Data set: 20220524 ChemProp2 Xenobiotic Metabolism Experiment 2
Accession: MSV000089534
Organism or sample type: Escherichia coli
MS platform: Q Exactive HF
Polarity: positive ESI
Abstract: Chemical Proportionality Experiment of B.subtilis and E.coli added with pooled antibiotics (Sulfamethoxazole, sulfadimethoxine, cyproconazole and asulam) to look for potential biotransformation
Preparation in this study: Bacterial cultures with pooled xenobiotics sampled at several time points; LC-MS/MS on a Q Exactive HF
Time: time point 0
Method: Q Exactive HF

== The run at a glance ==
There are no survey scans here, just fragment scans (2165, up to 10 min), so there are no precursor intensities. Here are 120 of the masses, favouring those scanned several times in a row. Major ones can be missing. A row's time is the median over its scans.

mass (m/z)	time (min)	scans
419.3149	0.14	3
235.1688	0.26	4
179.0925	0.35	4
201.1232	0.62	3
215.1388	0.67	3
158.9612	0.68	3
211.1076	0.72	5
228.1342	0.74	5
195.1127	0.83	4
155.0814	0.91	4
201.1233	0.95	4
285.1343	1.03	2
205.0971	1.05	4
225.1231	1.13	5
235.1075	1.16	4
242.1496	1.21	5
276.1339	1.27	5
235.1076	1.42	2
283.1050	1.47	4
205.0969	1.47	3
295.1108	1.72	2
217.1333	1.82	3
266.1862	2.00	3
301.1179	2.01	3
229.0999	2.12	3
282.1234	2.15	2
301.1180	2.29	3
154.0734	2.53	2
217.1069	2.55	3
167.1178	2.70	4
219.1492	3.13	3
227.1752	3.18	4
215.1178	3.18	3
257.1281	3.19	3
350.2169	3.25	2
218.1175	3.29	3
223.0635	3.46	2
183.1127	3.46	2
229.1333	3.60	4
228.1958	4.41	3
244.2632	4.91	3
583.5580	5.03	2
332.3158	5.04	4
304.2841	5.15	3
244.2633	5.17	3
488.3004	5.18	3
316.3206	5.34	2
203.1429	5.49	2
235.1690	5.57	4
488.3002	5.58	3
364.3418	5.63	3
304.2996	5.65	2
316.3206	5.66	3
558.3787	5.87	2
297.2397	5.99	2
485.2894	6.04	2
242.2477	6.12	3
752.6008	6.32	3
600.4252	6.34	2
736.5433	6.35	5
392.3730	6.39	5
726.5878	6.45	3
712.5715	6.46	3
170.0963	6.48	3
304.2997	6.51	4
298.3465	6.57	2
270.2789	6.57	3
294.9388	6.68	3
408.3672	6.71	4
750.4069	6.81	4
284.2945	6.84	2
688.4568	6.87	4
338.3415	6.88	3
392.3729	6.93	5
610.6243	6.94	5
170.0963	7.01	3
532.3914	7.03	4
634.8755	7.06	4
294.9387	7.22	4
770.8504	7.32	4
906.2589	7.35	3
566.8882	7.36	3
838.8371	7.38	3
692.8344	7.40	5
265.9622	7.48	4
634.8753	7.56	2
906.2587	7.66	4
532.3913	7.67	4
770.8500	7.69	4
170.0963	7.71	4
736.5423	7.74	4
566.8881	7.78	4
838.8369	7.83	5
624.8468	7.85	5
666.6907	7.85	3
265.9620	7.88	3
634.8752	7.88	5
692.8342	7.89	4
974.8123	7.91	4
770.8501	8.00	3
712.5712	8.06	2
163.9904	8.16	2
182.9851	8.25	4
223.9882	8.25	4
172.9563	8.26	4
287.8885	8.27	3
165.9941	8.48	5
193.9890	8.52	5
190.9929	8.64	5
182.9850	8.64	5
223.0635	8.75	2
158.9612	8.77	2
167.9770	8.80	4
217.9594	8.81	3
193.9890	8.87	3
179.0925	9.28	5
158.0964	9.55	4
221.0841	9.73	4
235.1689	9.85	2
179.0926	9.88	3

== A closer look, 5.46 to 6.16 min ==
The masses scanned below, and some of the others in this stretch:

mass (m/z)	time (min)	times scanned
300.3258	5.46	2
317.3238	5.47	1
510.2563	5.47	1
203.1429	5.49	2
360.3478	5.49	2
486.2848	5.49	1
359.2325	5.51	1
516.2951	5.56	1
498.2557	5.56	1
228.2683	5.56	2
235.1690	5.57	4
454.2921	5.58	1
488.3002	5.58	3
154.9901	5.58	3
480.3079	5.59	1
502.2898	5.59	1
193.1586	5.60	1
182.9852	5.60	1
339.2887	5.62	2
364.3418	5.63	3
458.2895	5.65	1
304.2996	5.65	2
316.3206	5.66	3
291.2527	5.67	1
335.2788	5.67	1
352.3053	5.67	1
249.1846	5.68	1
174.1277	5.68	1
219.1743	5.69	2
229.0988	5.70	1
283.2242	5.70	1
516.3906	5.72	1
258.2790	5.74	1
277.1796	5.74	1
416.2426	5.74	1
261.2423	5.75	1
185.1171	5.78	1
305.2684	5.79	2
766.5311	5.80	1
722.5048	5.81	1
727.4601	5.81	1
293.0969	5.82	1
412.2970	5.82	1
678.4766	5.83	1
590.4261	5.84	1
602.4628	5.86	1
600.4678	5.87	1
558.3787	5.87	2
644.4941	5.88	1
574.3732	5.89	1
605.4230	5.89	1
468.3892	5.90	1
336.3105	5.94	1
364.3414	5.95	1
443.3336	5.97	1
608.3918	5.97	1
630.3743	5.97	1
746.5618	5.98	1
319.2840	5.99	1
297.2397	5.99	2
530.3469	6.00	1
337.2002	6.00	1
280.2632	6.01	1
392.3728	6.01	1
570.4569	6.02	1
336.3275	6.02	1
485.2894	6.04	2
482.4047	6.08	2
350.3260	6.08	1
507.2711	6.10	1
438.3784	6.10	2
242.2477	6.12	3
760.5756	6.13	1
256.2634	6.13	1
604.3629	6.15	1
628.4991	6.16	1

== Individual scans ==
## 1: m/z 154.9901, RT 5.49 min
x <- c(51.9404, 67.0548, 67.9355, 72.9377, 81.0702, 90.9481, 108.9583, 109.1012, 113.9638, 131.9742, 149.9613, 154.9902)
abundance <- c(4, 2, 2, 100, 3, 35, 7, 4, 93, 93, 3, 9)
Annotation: Reads as inorganic or metal-containing ion. Confidence 0.80.

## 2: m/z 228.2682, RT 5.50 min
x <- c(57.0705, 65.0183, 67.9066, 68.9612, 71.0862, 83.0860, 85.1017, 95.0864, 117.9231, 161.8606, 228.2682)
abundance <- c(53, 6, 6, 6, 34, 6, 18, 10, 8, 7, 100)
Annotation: Ion formula C15H34N+; adduct and structure open. Confidence 1.00. Likely class: Organonitrogen compounds.
Assigned peaks: 57.0705 = C4H9+ | 71.0862 = C5H11+ | 83.0860 = C6H11+ | 85.1017 = C6H13+ | 228.2682 = C15H34N+ precursor

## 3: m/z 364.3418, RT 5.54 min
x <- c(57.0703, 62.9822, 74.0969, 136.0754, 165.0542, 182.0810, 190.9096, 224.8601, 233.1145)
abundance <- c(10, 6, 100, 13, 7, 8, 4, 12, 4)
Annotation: Fragments with one fitting formula: 136.0754 C8H10NO+, 74.0969 C4H12N+, 57.0703 C4H9+. No formula scored well. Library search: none.

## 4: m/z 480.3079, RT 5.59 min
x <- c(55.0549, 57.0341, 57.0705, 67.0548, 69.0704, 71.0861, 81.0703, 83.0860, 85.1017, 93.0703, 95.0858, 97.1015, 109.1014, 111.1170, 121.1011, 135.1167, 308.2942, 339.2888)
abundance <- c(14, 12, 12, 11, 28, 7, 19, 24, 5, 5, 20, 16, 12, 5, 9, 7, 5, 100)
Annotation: lysophosphatidylethanolamine; LPE 18:1; C23H46NO7P; [M+H]+.
Assigned peaks: 55.0549 = C4H7+ | 57.0341 = C3H5O+ | 57.0705 = C4H9+ | 67.0548 = C5H7+ | 69.0704 = C5H9+ | 71.0861 = C5H11+ | 81.0703 = C6H9+ | 83.0860 = C6H11+ | 85.1017 = C6H13+ | 93.0703 = C7H9+ | 95.0858 = C7H11+ | 97.1015 = C7H13+ | 109.1014 = C8H13+ | 111.1170 = C8H15+ | 121.1011 = C9H13+ | 135.1167 = C10H15+ | 308.2942 = C20H38NO+ | 339.2888 = C21H39O3+

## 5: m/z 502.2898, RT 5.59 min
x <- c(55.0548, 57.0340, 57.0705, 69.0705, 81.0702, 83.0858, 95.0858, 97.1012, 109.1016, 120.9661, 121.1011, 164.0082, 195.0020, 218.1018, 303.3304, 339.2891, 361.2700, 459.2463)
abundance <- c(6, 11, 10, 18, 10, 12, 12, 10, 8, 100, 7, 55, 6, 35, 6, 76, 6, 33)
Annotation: Appears at about the same time as scan 4, and together they fit one molecule, C23H46NO7P, as [M+H]+ there and [M+Na]+ here. So this ion is probably C23H46NNaO7P+.
Assigned peaks: 55.0548 = C4H7+ | 57.0340 = C3H5O+ | 57.0705 = C4H9+ | 69.0705 = C5H9+ | 81.0702 = C6H9+ | 83.0858 = C6H11+ | 95.0858 = C7H11+ | 97.1012 = C7H13+ | 109.1016 = C8H13+ | 121.1011 = C9H13+ | 164.0082 = C2H8NNaO4P+ | 195.0020 = C3H9NaO6P+ | 339.2891 = C21H39O3+

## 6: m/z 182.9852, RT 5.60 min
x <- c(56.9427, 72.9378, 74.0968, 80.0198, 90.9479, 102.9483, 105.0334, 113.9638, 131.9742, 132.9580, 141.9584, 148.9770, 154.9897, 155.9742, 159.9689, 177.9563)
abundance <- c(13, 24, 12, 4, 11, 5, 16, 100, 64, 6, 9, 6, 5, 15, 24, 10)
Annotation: Reads as inorganic or metal-containing ion. Confidence 0.80.

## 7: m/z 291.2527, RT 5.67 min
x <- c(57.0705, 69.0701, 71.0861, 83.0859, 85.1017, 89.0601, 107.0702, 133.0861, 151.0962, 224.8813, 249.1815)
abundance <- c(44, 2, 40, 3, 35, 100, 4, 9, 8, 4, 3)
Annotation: [M+H]+ of C16H34O4; a weak lead is 2-[2-(2-decoxyethoxy)ethoxy]ethanol, CCCCCCCCCCOCCOCCOCCO or something close to it. Confidence 0.54. Likely class: Organooxygen compounds.
Assigned peaks: 57.0705 = C4H9+ | 71.0861 = C5H11+ | 85.1017 = C6H13+ | 151.0962 = C6H15O4+

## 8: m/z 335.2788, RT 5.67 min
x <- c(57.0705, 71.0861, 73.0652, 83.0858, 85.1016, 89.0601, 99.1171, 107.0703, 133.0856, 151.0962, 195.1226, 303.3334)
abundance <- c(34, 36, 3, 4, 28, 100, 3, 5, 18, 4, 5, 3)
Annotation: [M+H]+ of C18H38O5; a weak lead is 2-[2-[2-(2-decoxyethoxy)ethoxy]ethoxy]ethanol, CCCCCCCCCCOCCOCCOCCOCCO or something close to it. Confidence 0.69. Likely class: Organooxygen compounds.
Assigned peaks: 57.0705 = C4H9+ | 71.0861 = C5H11+ | 85.1016 = C6H13+ | 107.0703 = C4H11O3+ | 195.1226 = C8H19O5+

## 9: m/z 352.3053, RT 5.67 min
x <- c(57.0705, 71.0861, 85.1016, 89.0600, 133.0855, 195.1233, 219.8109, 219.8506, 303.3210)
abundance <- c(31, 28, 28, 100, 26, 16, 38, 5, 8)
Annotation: Appears at about the same time as scan 8, and together they fit one molecule, C18H38O5, as [M+H]+ there and [M+NH4]+ here. [M+NH4]+ of C18H38O5; a weak lead is 2-[2-[2-(2-decoxyethoxy)ethoxy]ethoxy]ethanol, CCCCCCCCCCOCCOCCOCCOCCO or something close to it. Confidence 0.56. Likely class: Organooxygen compounds.
Assigned peaks: 57.0705 = C4H9+ | 71.0861 = C5H11+ | 85.1016 = C6H13+ | 195.1233 = C8H19O5+

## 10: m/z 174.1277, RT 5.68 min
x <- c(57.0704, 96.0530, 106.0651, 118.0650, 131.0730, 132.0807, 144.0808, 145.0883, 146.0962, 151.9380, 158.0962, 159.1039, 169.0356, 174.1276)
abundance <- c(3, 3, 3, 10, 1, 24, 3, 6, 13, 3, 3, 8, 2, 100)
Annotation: Likely 2,2,4-Trimethyl-1,2-dihydroquinoline, CC1=CC(C)(C)Nc2ccccc21 (C12H15N, [M+H]+). Confidence 0.86. Likely class: Quinolines and derivatives.
Ranked candidates for C12H15N [M+H]+: 2,2,4-Trimethyl-1,2-dihydroquinoline, CC1=CC(C)(C)Nc2ccccc21, p=0.86 | not listed, p=0.14
Assigned peaks: 57.0704 = C4H9+ | 106.0651 = C7H8N+ (C5H8 lost) | 118.0650 = C8H8N+ (C4H8 lost) | 132.0807 = C9H10N+ (C3H6 lost) | 144.0808 = C10H10N+ (C2H6 lost) | 145.0883 = C10H11N+• | 146.0962 = C10H12N+ (C2H4 lost) | 158.0962 = C11H12N+ (CH4 lost) | 159.1039 = C11H13N+• | 174.1276 = C12H16N+ precursor

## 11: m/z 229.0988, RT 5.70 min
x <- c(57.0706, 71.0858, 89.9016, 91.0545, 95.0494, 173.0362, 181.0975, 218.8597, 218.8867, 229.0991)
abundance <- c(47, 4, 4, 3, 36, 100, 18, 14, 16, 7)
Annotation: Likely formula C11H17O3P ([M+H]+, ion C11H18O3P+). Confidence 0.81. Likely class: Benzene and substituted derivatives.
Ranked candidates for C11H17O3P [M+H]+: (4-tert-butylphenoxy)-methylphosphinic acid, CC(C)(C)c1ccc(OP(C)(=O)O)cc1, p=0.10 | [butoxy(methyl)phosphoryl]oxybenzene, CCCCOP(C)(=O)Oc1ccccc1, p=0.05 | not listed, p=0.85
Assigned peaks: 57.0706 = C4H9+ | 71.0858 = C5H11+ | 173.0362 = C7H10O3P+ (C4H8 lost) | 229.0991 = C11H18O3P+ precursor

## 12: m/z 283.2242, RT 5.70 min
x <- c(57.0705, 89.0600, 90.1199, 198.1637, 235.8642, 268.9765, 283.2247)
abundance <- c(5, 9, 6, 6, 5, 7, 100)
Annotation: Tentative composition C15H32NaO3+. This scan alone may not settle the call.

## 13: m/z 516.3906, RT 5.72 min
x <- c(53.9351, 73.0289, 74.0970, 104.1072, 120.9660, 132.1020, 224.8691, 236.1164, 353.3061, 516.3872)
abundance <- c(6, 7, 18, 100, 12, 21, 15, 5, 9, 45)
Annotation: [M+H]+ of C28H53NO7; a weak lead is LDGCC 18:1, CCCCCCCCC=CCCCCCCCC(=O)OCC(O)COC(OCC[N+](C)(C)C)C(=O)[O-] or something close to it. This scan alone may not settle the call. Confidence 0.69.
Ranked candidates for C28H53NO7 [M+H]+: LDGCC 18:1, CCCCCCCCC=CCCCCCCCC(=O)OCC(O)COC(OCC[N+](C)(C)C)C(=O)[O-], p=0.24 | not listed, p=0.76
Assigned peaks: 73.0289 = C3H5O2+ | 74.0970 = C4H12N+ | 104.1072 = C5H14NO+ | 132.1020 = C6H14NO2+ | 353.3061 = C22H41O3+ | 516.3872 = C28H54NO7+ precursor

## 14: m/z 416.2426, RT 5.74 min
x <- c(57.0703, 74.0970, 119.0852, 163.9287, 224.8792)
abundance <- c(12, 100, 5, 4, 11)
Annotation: Ranked ion formulas (unconfirmed): C24H34NO5+, score 0.81. Under C24H34NO5+: assigned product ions: 119.0852 C9H11+, 74.0970 C4H12N+, 57.0703 C4H9+. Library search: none.

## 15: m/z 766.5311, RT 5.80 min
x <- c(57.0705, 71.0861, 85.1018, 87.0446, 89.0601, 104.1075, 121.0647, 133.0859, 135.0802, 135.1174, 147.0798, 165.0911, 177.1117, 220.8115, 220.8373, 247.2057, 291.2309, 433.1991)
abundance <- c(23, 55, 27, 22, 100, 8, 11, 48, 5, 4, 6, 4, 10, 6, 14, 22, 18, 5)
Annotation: [M+NH4]+ of C39H72O13; a weak lead is CCCCCCCCCc1ccc(OCCOCCOCCOCCOCCOCCOCCOCCOCCOCCOCCOCCO)cc1 or something close to it. Confidence 0.53. Likely class: Phenol ethers.
Ranked candidates for C39H72O13 [M+NH4]+: CCCCCCCCCc1ccc(OCCOCCOCCOCCOCCOCCOCCOCCOCCOCCOCCOCCO)cc1, p=0.34 | CCCCCCC(C)(C)c1ccc(OCCOCCOCCOCCOCCOCCOCCOCCOCCOCCOCCOCCO)cc1, p=0.10 | CCC(C)CCC(CC)c1ccc(OCCOCCOCCOCCOCCOCCOCCOCCOCCOCCOCCOCCO)cc1, p=0.06 | CCCCC(CCCC)c1ccc(OCCOCCOCCOCCOCCOCCOCCOCCOCCOCCOCCOCCO)cc1, p=0.03 | not listed, p=0.47
Assigned peaks: 57.0705 = C4H9+ | 71.0861 = C5H11+ | 85.1018 = C6H13+ | 87.0446 = C4H7O2+ | 89.0601 = C4H9O2+ | 121.0647 = C8H9O+ | 133.0859 = C6H13O3+ | 135.0802 = C9H11O+ | 135.1174 = C10H15+ | 147.0798 = C10H11O+ | 165.0911 = C10H13O2+ | 177.1117 = C8H17O4+ | 247.2057 = C17H27O+

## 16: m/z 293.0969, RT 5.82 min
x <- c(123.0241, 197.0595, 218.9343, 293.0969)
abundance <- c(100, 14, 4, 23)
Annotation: Tentative composition C19H14FO2+. Confidence 0.53.
Ranked candidates for C19H13FO2 [M+H]+: (4-fluorophenyl)-(4-phenoxyphenyl)methanone, O=C(c1ccc(F)cc1)c1ccc(Oc2ccccc2)cc1, p=0.27 | (4-phenylphenyl) 4-fluorobenzoate, O=C(Oc1ccc(-c2ccccc2)cc1)c1ccc(F)cc1, p=0.05 | not listed, p=0.68
Assigned peaks: 123.0241 = C7H4FO+ | 197.0595 = C13H9O2+ (C6H5F lost) | 293.0969 = C19H14FO2+ precursor

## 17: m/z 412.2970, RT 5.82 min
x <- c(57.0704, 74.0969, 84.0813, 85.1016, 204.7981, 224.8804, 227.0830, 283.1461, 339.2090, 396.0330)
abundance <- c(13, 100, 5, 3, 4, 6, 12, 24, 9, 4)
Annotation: Fragments with one fitting formula: 74.0969 C4H12N+. Ranked ion formulas (unconfirmed): C23H43NO3P+, score 0.27. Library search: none.

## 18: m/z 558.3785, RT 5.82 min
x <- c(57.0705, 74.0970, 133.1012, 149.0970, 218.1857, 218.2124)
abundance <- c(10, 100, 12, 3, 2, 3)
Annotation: Fragments with one fitting formula: 133.1012 C10H13+, 74.0970 C4H12N+. No formula scored well. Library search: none.

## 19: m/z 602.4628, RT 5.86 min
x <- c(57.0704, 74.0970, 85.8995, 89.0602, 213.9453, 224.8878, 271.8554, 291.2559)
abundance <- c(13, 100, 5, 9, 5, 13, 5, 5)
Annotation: Tentative composition C30H66NO10+. The selected precursor is its M+2 isotope peak. Confidence 0.52.

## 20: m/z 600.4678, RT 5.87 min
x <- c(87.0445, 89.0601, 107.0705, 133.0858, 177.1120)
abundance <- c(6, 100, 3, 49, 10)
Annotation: Likely Polidocanol, CCCCCCCCCCCCOCCOCCOCCOCCOCCOCCOCCOCCOCCO or a close isomer (C30H62O10, [M+NH4]+). Confidence 0.86. Likely class: Organooxygen compounds.
Assigned peaks: 87.0445 = C4H7O2+ | 89.0601 = C4H9O2+ | 133.0858 = C6H13O3+ | 177.1120 = C8H17O4+

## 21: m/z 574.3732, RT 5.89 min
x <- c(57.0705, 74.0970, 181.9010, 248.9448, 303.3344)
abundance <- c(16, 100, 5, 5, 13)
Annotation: Fragments with one fitting formula: 74.0970 C4H12N+. Ranked ion formulas (unconfirmed): C33H52NO7+, score 0.26. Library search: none.

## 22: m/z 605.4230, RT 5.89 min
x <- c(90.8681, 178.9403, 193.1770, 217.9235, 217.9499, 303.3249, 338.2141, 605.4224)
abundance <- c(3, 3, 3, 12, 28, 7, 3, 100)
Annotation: Appears at about the same time as scan 20, and together they fit one molecule, C30H62O10, as [M+NH4]+ there and [M+Na]+ here. That would make the ion C30H62NaO10+.

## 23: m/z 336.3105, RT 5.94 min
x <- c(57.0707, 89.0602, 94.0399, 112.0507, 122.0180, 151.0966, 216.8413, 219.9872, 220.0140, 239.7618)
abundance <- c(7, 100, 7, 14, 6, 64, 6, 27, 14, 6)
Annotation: Likely Triethylene Glycol Monododecyl Ether, CCCCCCCCCCCCOCCOCCOCCO or a close isomer (C18H38O4, [M+NH4]+). Confidence 0.72. Likely class: Organooxygen compounds.
Assigned peaks: 57.0707 = C4H9+ | 151.0966 = C6H15O4+

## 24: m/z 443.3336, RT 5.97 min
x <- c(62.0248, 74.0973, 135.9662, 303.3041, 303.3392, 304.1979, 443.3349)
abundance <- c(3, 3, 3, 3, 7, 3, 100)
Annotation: Ion formula C23H48NaO6+; adduct and structure open. This ion alone may not settle the call.

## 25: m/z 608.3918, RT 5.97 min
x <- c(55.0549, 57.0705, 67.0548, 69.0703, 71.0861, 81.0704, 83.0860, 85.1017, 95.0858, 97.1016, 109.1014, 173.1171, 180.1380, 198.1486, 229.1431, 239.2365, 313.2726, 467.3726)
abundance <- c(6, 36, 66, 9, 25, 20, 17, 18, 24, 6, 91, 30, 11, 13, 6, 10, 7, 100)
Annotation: Tentatively the lipid PE 25:1;O (C30H58NO9P, [M+H]+). Confidence 0.66.
Assigned peaks: 55.0549 = C4H7+ | 57.0705 = C4H9+ | 67.0548 = C5H7+ | 69.0703 = C5H9+ | 71.0861 = C5H11+ | 81.0704 = C6H9+ | 83.0860 = C6H11+ | 85.1017 = C6H13+ | 95.0858 = C7H11+ | 97.1016 = C7H13+ | 109.1014 = C8H13+ | 173.1171 = C9H17O3+ | 180.1380 = C11H18NO+ | 198.1486 = C11H20NO2+ | 229.1431 = C12H21O4+ | 239.2365 = C16H31O+ | 467.3726 = C28H51O5+

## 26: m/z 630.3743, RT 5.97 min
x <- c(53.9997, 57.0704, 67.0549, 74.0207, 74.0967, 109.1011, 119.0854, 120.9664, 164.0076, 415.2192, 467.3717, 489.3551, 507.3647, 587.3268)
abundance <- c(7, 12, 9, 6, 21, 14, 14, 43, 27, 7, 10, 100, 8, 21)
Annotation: Appears at about the same time as scan 25, and the two masses fit one molecule, C30H58NO9P, as [M+H]+ there and [M+Na]+ here. Tentatively the lipid PE 25:1;O (C30H58NO9P, [M+Na]+). Confidence 0.67.
Assigned peaks: 57.0704 = C4H9+ | 67.0549 = C5H7+ | 74.0967 = C4H12N+ | 109.1011 = C8H13+ | 119.0854 = C9H11+ | 164.0076 = C2H8NNaO4P+ | 489.3551 = C28H50NaO5+ | 507.3647 = C28H52NaO6+

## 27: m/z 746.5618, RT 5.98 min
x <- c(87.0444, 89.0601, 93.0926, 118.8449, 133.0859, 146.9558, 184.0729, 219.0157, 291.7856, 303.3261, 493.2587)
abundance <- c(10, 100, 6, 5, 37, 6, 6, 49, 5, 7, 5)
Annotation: Likely formula C37H76O13 ([M+NH4]+, ion C37H80NO13+). Confidence 0.84. Likely class: Organooxygen compounds.
Ranked candidates for C37H76O13 [M+NH4]+: CCCCCCCCCCCCCOCCOCCOCCOCCOCCOCCOCCOCCOCCOCCOCCOCCO, p=0.46 | CC(C)CCCCCCCCCCOCCOCCOCCOCCOCCOCCOCCOCCOCCOCCOCCOCCO, p=0.04 | not listed, p=0.50
Assigned peaks: 87.0444 = C4H7O2+ | 89.0601 = C4H9O2+ | 133.0859 = C6H13O3+

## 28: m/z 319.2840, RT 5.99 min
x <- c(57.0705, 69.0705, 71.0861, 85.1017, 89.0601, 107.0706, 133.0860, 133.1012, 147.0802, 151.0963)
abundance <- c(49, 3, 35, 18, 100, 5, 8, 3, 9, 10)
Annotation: Appears at about the same time as scan 23, and the two masses fit one molecule, C18H38O4, as [M+NH4]+ there and [M+H]+ here. Level 2: Triethylene Glycol Monododecyl Ether | C18H38O4 | [M+H]+ | CCCCCCCCCCCCOCCOCCOCCO Branching and double-bond position are not determined by this spectrum.
Assigned peaks: 57.0705 = C4H9+ | 71.0861 = C5H11+ | 85.1017 = C6H13+ | 107.0706 = C4H11O3+ | 151.0963 = C6H15O4+

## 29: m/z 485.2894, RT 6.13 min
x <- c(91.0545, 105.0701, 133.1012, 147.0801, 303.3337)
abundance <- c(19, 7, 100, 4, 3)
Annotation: Likely CCCc1ccc(C2OC(C(O)CO)C3OC(c4ccc(CCC)cc4)OC(CCC)C3O2)cc1 (C29H40O6, [M+H]+). Confidence 0.87. Likely class: Benzene and substituted derivatives.
Ranked candidates for C29H40O6 [M+H]+: CCCc1ccc(C2OC(C(O)CO)C3OC(c4ccc(CCC)cc4)OC(CCC)C3O2)cc1, p=0.87 | not listed, p=0.13
Assigned peaks: 91.0545 = C7H7+ benzyl/tropylium | 105.0701 = C8H9+ | 133.1012 = C10H13+ | 147.0801 = C10H11O+

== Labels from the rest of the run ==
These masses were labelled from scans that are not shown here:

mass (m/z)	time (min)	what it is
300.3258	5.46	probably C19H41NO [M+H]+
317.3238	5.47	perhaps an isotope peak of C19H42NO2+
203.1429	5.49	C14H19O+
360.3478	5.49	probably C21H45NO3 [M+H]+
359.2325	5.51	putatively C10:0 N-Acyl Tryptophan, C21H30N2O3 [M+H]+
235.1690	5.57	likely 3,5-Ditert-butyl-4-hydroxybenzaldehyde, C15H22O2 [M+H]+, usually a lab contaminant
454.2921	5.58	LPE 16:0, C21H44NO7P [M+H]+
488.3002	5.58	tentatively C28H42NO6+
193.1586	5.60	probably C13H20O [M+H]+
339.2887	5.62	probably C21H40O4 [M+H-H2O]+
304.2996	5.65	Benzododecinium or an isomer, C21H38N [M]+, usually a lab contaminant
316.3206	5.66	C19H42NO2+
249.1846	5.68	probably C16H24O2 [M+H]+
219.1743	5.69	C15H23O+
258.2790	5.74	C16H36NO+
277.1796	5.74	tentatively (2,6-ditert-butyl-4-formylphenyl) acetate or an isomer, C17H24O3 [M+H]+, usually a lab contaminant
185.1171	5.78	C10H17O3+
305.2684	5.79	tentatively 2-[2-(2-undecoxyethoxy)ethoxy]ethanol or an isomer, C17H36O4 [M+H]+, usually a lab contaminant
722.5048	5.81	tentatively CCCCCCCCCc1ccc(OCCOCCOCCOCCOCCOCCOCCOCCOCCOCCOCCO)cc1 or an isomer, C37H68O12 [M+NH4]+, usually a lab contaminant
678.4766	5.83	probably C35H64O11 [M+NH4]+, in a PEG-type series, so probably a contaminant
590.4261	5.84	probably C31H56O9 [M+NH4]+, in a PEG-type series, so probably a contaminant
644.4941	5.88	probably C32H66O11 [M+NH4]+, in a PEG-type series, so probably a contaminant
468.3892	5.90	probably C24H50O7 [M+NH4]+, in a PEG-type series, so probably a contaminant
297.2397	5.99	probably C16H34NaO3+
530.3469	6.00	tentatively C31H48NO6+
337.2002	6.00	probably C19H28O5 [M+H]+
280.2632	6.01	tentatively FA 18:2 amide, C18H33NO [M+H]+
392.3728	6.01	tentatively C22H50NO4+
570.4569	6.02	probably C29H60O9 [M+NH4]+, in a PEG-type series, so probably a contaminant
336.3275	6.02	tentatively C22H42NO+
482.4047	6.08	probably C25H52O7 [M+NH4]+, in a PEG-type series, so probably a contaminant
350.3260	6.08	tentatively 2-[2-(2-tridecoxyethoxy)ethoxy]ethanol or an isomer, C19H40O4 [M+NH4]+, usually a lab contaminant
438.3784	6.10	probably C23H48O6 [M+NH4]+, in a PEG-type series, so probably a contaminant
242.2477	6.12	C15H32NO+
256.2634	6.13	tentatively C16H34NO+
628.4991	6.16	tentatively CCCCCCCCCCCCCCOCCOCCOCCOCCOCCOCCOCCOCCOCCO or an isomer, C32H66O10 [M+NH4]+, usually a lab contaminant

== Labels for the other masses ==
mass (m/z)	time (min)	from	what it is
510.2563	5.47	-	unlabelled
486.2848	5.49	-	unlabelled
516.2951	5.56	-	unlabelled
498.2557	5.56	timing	probably [M+2Na-H]+ of the molecule that gives 454.2921 (LPE 16:0)
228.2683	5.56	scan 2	C15H34N+
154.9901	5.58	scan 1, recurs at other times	probably an inorganic or metal-containing ion (perhaps background, or a peak's tail)
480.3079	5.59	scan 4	LPE 18:1, C23H46NO7P [M+H]+
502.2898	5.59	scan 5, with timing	probably [M+Na]+ of the molecule that gives 480.3079 (LPE 18:1)
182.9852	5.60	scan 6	probably an inorganic or metal-containing ion
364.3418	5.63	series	likely a PEG-type polymer or detergent, in a series with steps of C2H4O
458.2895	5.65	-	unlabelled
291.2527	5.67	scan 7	tentatively 2-[2-(2-decoxyethoxy)ethoxy]ethanol or an isomer, C16H34O4 [M+H]+, usually a lab contaminant
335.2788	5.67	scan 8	tentatively 2-[2-[2-(2-decoxyethoxy)ethoxy]ethoxy]ethanol or an isomer, C18H38O5 [M+H]+, usually a lab contaminant
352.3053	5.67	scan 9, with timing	probably [M+NH4]+ of the molecule that gives 335.2788 (C18H38O5), usually a lab contaminant
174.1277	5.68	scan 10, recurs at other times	likely 2,2,4-Trimethyl-1,2-dihydroquinoline, C12H15N [M+H]+, usually a lab contaminant (perhaps background, or a peak's tail)
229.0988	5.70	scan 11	probably C11H17O3P [M+H]+
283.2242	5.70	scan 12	tentatively C15H32NaO3+
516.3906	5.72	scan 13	tentatively LDGCC 18:1 or an isomer, C28H53NO7 [M+H]+
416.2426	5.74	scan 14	unlabelled
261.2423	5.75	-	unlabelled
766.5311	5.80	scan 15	tentatively CCCCCCCCCc1ccc(OCCOCCOCCOCCOCCOCCOCCOCCOCCOCCOCCOCCO)cc1 or an isomer, C39H72O13 [M+NH4]+, usually a lab contaminant
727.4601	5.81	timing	probably [M+Na]+ of the molecule that gives 722.5048 (C37H68O12), usually a lab contaminant
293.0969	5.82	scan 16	tentatively C19H14FO2+
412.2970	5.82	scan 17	unlabelled
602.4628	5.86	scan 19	perhaps an isotope peak of C30H66NO10+
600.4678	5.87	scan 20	likely Polidocanol or an isomer, C30H62O10 [M+NH4]+, usually a lab contaminant
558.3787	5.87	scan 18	unlabelled
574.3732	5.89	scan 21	unlabelled
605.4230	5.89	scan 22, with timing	probably [M+Na]+ of the molecule that gives 600.4678 (likely Polidocanol or an isomer), usually a lab contaminant
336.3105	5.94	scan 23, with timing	probably [M+NH4]+ of the molecule that gives 319.2840 (putatively Triethylene Glycol Monododecyl Ether or an isomer), usually a lab contaminant
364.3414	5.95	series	likely a PEG-type polymer or detergent, in a series with steps of C2H4O
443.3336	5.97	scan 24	probably C23H48NaO6+
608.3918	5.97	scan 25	tentatively PE 25:1;O, C30H58NO9P [M+H]+
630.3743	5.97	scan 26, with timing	probably [M+Na]+ of the molecule that gives 608.3918 (tentatively PE 25:1;O)
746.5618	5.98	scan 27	probably C37H76O13 [M+NH4]+
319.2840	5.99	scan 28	putatively Triethylene Glycol Monododecyl Ether or an isomer, C18H38O4 [M+H]+, usually a lab contaminant
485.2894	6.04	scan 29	likely CCCc1ccc(C2OC(C(O)CO)C3OC(c4ccc(CCC)cc4)OC(CCC)C3O2)cc1, C29H40O6 [M+H]+
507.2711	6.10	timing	probably [M+Na]+ of the molecule that gives 485.2894 (C29H40O6)
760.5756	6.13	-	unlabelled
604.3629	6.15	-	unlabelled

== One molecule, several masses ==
- At 5.58 min, 2 masses probably come from one molecule, LPE 16:0 (C21H44NO7P): 454.2921 [M+H]+ and 498.2557 [M+2Na-H]+.
- At 5.59 min, 2 masses probably come from one molecule, LPE 18:1 (C23H46NO7P): 480.3079 [M+H]+ and 502.2898 [M+Na]+.
- At 5.67 min, 2 masses probably come from one molecule, tentatively 2-[2-[2-(2-decoxyethoxy)ethoxy]ethoxy]ethanol or an isomer (C18H38O5), usually a lab contaminant: 335.2788 [M+H]+ and 352.3053 [M+NH4]+.
- At 5.81 min, 2 masses probably come from one molecule, tentatively CCCCCCCCCc1ccc(OCCOCCOCCOCCOCCOCCOCCOCCOCCOCCOCCO)cc1 or an isomer (C37H68O12), usually a lab contaminant: 722.5048 [M+NH4]+ and 727.4601 [M+Na]+.
- At 5.87 min, 2 masses probably come from one molecule, likely Polidocanol or an isomer (C30H62O10), usually a lab contaminant: 600.4678 [M+NH4]+ and 605.4230 [M+Na]+.
- At 5.97 min, 2 masses probably come from one molecule, tentatively PE 25:1;O (C30H58NO9P): 608.3918 [M+H]+ and 630.3743 [M+Na]+.
- At 5.99 min, 2 masses probably come from one molecule, putatively Triethylene Glycol Monododecyl Ether or an isomer (C18H38O4), usually a lab contaminant: 319.2840 [M+H]+ and 336.3105 [M+NH4]+.
- At 6.04 min, 2 masses probably come from one molecule, likely CCCc1ccc(C2OC(C(O)CO)C3OC(c4ccc(CCC)cc4)OC(CCC)C3O2)cc1 (C29H40O6): 485.2894 [M+H]+ and 507.2711 [M+Na]+.